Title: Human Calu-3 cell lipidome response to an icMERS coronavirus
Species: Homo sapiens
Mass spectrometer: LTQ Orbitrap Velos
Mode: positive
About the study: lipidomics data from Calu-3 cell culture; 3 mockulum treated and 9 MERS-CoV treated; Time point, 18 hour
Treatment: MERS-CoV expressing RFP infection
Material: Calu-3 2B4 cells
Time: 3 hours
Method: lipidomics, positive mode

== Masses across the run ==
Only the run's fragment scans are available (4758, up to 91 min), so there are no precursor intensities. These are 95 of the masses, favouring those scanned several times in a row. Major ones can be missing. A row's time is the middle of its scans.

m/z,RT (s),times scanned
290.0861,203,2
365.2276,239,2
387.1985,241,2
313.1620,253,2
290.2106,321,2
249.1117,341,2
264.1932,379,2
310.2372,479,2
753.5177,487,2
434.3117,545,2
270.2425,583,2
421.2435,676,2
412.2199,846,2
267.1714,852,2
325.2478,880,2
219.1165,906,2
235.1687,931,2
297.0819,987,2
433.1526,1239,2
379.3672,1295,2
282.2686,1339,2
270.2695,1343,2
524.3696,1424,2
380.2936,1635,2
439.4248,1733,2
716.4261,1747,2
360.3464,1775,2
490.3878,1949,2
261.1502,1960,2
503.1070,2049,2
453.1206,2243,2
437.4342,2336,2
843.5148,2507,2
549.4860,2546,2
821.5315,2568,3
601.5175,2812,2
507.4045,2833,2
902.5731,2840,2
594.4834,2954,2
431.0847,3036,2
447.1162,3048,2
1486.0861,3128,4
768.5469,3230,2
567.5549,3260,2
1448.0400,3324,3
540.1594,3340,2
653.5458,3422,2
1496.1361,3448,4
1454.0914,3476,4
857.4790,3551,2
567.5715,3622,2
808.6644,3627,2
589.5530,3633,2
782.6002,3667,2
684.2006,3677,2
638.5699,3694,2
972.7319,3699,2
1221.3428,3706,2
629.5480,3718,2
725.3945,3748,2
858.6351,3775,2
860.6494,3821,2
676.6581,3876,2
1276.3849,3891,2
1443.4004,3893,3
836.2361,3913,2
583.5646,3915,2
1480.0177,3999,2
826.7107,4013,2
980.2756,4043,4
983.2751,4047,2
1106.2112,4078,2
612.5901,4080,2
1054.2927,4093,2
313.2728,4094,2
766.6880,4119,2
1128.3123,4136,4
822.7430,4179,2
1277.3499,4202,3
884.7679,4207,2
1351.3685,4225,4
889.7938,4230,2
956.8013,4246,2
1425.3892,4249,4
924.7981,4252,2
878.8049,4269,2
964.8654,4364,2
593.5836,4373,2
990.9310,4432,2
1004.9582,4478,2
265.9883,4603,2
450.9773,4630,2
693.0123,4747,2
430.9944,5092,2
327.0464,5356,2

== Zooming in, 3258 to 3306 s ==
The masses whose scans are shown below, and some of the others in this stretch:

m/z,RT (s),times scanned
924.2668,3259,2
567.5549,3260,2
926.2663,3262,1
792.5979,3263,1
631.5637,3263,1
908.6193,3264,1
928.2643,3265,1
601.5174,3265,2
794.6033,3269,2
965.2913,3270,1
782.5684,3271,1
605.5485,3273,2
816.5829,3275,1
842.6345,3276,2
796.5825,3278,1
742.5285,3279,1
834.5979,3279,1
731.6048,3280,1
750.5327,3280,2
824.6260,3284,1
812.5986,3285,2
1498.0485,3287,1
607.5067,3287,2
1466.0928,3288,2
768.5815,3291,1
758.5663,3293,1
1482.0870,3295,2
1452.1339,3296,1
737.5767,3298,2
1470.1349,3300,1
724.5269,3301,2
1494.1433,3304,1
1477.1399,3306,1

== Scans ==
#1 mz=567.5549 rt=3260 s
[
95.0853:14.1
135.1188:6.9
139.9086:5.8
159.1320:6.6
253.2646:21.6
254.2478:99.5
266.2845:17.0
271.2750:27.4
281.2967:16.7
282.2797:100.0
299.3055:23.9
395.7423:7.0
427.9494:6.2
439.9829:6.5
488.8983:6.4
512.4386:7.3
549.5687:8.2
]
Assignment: Likely inorganic or metal-containing ion. A better scan would help confirm this.

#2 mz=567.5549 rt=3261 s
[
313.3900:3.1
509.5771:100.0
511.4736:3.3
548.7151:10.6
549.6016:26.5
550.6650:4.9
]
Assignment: Likely inorganic or metal-containing ion. A better scan would help confirm this.

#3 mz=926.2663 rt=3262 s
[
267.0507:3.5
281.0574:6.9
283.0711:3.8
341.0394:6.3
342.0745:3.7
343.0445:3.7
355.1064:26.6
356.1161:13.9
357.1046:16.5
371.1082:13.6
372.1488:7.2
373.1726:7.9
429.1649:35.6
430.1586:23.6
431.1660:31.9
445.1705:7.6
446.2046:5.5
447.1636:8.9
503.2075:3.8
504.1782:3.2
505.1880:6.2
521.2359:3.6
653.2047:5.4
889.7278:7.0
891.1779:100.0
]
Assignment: Likely siloxane background ion. A better scan would help confirm this.

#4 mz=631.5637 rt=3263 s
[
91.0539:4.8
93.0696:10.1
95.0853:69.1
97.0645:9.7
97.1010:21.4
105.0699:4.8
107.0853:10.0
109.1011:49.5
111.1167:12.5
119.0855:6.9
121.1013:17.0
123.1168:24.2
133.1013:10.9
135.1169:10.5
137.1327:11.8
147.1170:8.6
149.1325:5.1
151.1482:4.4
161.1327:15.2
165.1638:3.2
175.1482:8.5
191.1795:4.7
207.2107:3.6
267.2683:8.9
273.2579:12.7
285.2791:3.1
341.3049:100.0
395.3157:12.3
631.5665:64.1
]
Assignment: C41H75O4+; most likely C41H76O5 as [M+H-H2O]+. No structure assigned. Class: Glycerolipids.
Peak assignments:
631.5665: precursor
395.3157: C24H43O4+
341.3049: C21H41O3+
273.2579: C20H33+
267.2683: C18H35O+
191.1795: C14H23+
175.1482: C13H19+
161.1327: C12H17+
151.1482: C11H19+
149.1325: C11H17+
147.1170: C11H15+
137.1327: C10H17+
135.1169: C10H15+
133.1013: C10H13+
123.1168: C9H15+
121.1013: C9H13+
119.0855: C9H11+
111.1167: C8H15+
109.1011: C8H13+
107.0853: C8H11+
105.0699: C8H9+
97.1010: C7H13+
97.0645: C6H9O+
95.0853: C7H11+
93.0696: C7H9+
91.0539: C7H7+

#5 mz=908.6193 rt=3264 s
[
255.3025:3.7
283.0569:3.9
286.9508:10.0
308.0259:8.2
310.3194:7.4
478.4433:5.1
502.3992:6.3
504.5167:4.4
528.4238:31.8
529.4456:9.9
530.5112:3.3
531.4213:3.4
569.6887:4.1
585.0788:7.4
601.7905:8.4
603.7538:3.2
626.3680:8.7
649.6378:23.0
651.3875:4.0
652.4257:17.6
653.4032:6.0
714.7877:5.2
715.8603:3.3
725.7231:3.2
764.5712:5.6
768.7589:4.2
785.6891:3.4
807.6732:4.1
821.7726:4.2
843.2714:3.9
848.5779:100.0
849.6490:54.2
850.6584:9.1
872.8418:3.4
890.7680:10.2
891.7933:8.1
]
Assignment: Ion formula probably C47H91NO13P+.

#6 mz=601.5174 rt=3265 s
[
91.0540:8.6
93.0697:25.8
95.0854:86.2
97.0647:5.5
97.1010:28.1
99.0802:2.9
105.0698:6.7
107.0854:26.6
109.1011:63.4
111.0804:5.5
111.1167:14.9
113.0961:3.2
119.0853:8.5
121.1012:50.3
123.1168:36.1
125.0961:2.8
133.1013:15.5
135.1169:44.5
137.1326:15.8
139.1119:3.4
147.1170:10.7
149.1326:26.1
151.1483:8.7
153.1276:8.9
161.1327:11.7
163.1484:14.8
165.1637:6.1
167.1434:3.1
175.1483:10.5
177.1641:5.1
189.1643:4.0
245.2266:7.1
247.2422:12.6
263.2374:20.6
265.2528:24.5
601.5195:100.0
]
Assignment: C39H69O4+; most likely C39H70O5 as [M+H-H2O]+. No structure assigned.
Peak assignments:
601.5195: precursor
265.2528: C18H33O+
263.2374: C18H31O+
247.2422: C18H31+
245.2266: C18H29+
189.1643: C14H21+
177.1641: C13H21+
175.1483: C13H19+
165.1637: C12H21+
163.1484: C12H19+
161.1327: C12H17+
153.1276: C10H17O+
151.1483: C11H19+
149.1326: C11H17+
147.1170: C11H15+
137.1326: C10H17+
135.1169: C10H15+
133.1013: C10H13+
123.1168: C9H15+
121.1012: C9H13+
119.0853: C9H11+
111.1167: C8H15+
111.0804: C7H11O+
109.1011: C8H13+
107.0854: C8H11+
105.0698: C8H9+
97.1010: C7H13+
97.0647: C6H9O+
95.0854: C7H11+
93.0697: C7H9+
91.0540: C7H7+

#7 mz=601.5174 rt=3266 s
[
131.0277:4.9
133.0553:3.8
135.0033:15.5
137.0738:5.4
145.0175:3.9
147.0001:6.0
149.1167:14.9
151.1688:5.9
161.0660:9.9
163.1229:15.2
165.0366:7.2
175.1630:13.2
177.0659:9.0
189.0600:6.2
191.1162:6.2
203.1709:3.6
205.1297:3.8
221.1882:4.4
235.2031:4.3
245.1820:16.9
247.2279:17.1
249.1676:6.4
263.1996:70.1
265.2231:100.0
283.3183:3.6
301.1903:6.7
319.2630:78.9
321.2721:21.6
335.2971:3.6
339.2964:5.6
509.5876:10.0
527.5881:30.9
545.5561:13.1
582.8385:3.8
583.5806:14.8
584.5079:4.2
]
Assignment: Ion formula probably C39H69O4+.

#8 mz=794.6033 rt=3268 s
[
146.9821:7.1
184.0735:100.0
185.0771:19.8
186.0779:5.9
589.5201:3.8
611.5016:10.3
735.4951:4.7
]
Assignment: Probably PC O-38:5, C46H84NO7P, as [M+H]+.
Peak assignments:
184.0735: C5H15NO4P+

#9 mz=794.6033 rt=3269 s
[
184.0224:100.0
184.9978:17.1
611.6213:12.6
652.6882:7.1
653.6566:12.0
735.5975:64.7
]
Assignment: Ion formula probably C46H85NO7P+.

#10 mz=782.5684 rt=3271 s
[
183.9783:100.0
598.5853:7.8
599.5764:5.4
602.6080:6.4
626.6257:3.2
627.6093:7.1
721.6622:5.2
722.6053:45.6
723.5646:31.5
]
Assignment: Ion formula probably C44H81NO8P+. A better scan would help confirm this.

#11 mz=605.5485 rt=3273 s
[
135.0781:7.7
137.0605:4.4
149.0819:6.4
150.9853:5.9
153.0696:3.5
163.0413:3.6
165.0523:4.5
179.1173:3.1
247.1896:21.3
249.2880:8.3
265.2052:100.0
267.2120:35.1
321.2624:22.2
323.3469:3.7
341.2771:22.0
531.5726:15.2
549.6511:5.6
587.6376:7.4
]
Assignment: Composition C39H73O4+; not identified further. A better scan would help confirm this.

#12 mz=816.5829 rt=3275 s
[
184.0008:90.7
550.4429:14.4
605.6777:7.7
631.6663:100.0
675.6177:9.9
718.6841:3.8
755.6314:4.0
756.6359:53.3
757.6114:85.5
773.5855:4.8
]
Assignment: Ion formula probably C46H84NNaO7P+. Another ion of the same compound would help confirm this. Much of the strong signal is not assigned to this ion.

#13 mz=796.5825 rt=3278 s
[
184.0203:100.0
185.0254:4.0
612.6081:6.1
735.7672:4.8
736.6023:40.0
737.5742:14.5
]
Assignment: Ion formula probably C45H83NO8P+. A better scan would help confirm this.

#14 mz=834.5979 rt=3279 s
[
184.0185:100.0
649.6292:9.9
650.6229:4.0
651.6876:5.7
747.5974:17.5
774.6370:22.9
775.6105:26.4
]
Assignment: Ion formula probably C48H85NO8P+. Much of the strong signal is not assigned to this ion.

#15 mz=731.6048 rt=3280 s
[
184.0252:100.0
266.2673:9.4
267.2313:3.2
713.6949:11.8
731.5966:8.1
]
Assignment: Composition C41H84N2O6P+; not identified further. A better scan would help confirm this.

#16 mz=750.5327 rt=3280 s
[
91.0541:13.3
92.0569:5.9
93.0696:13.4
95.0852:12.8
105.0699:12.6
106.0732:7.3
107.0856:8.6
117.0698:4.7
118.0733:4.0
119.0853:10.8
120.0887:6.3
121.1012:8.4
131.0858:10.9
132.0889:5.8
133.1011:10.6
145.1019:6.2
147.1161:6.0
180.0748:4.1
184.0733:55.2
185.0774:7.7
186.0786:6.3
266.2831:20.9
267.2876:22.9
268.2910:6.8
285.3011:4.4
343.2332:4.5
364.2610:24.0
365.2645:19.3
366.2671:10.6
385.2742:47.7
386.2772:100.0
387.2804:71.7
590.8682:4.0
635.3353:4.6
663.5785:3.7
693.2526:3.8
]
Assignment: Small ions: 145.1019 C11H13+, 133.1011 C10H13+, 131.0858 C10H11+, 121.1012 C9H13+, 119.0853 C9H11+, 107.0856 C8H11+, 105.0699 C8H9+, 95.0852 C7H11+, 93.0696 C7H9+, 91.0541 C7H7+.

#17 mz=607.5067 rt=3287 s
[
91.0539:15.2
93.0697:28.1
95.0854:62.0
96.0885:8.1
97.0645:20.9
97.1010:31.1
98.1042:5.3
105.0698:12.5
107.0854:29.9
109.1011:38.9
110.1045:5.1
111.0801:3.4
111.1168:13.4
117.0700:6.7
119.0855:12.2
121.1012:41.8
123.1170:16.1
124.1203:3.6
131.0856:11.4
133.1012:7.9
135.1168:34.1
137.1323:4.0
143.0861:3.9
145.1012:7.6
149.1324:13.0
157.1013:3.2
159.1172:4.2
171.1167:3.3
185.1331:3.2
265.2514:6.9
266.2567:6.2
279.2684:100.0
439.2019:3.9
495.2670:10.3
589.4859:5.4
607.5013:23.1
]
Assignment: Ion formula probably C41H67O3+.
Peak assignments:
279.2684: C19H35O+
159.1172: C12H15+
149.1324: C11H17+
145.1012: C11H13+
137.1323: C10H17+
135.1168: C10H15+
133.1012: C10H13+
131.0856: C10H11+
123.1170: C9H15+
121.1012: C9H13+
119.0855: C9H11+
117.0700: C9H9+
111.1168: C8H15+
109.1011: C8H13+
107.0854: C8H11+
105.0698: C8H9+
97.1010: C7H13+
97.0645: C6H9O+
95.0854: C7H11+
93.0697: C7H9+
91.0539: C7H7+

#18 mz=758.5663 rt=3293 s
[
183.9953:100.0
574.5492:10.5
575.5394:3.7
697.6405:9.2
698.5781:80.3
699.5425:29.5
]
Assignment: A weak lead: PC 34:2, C42H80NO8P, [M+H]+. A better scan would help confirm this.

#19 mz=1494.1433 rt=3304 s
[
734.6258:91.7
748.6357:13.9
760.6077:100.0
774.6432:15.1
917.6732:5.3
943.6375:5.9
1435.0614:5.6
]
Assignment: Ion formula probably C80H164N2NaO16P2+. Another ion of the same compound would help confirm this. Much of the strong signal is not assigned to this ion.

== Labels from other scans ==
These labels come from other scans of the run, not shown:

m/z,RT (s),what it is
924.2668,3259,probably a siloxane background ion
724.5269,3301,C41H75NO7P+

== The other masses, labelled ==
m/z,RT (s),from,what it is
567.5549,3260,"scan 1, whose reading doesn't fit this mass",unknown
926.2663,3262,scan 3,probably a siloxane background ion
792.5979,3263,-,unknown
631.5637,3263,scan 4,probably C41H76O5 [M+H-H2O]+
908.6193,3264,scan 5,tentatively C47H91NO13P+
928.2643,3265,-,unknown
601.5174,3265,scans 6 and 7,probably C39H70O5 [M+H-H2O]+
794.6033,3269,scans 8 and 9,"likely PC O-38:5, C46H84NO7P [M+H]+"
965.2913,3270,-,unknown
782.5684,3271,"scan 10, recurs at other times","tentatively C44H81NO8P+ (perhaps background, or a peak's tail)"
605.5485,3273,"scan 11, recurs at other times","probably C39H73O4+ (perhaps background, or a peak's tail)"
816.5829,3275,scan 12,tentatively C46H84NNaO7P+ (the spectrum may be mixed)
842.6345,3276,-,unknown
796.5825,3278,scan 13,tentatively C45H83NO8P+
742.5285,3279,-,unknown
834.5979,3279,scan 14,tentatively C48H85NO8P+ (the spectrum may be mixed)
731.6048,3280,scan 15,probably C41H84N2O6P+
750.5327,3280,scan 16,unknown
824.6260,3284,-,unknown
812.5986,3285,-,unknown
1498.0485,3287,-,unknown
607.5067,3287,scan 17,tentatively C41H67O3+
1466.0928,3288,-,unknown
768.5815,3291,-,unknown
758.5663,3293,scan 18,"tentatively PC 34:2, C42H80NO8P [M+H]+"
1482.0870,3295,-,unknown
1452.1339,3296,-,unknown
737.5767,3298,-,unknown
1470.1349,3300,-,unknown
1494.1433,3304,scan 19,tentatively C80H164N2NaO16P2+ (the spectrum may be mixed)
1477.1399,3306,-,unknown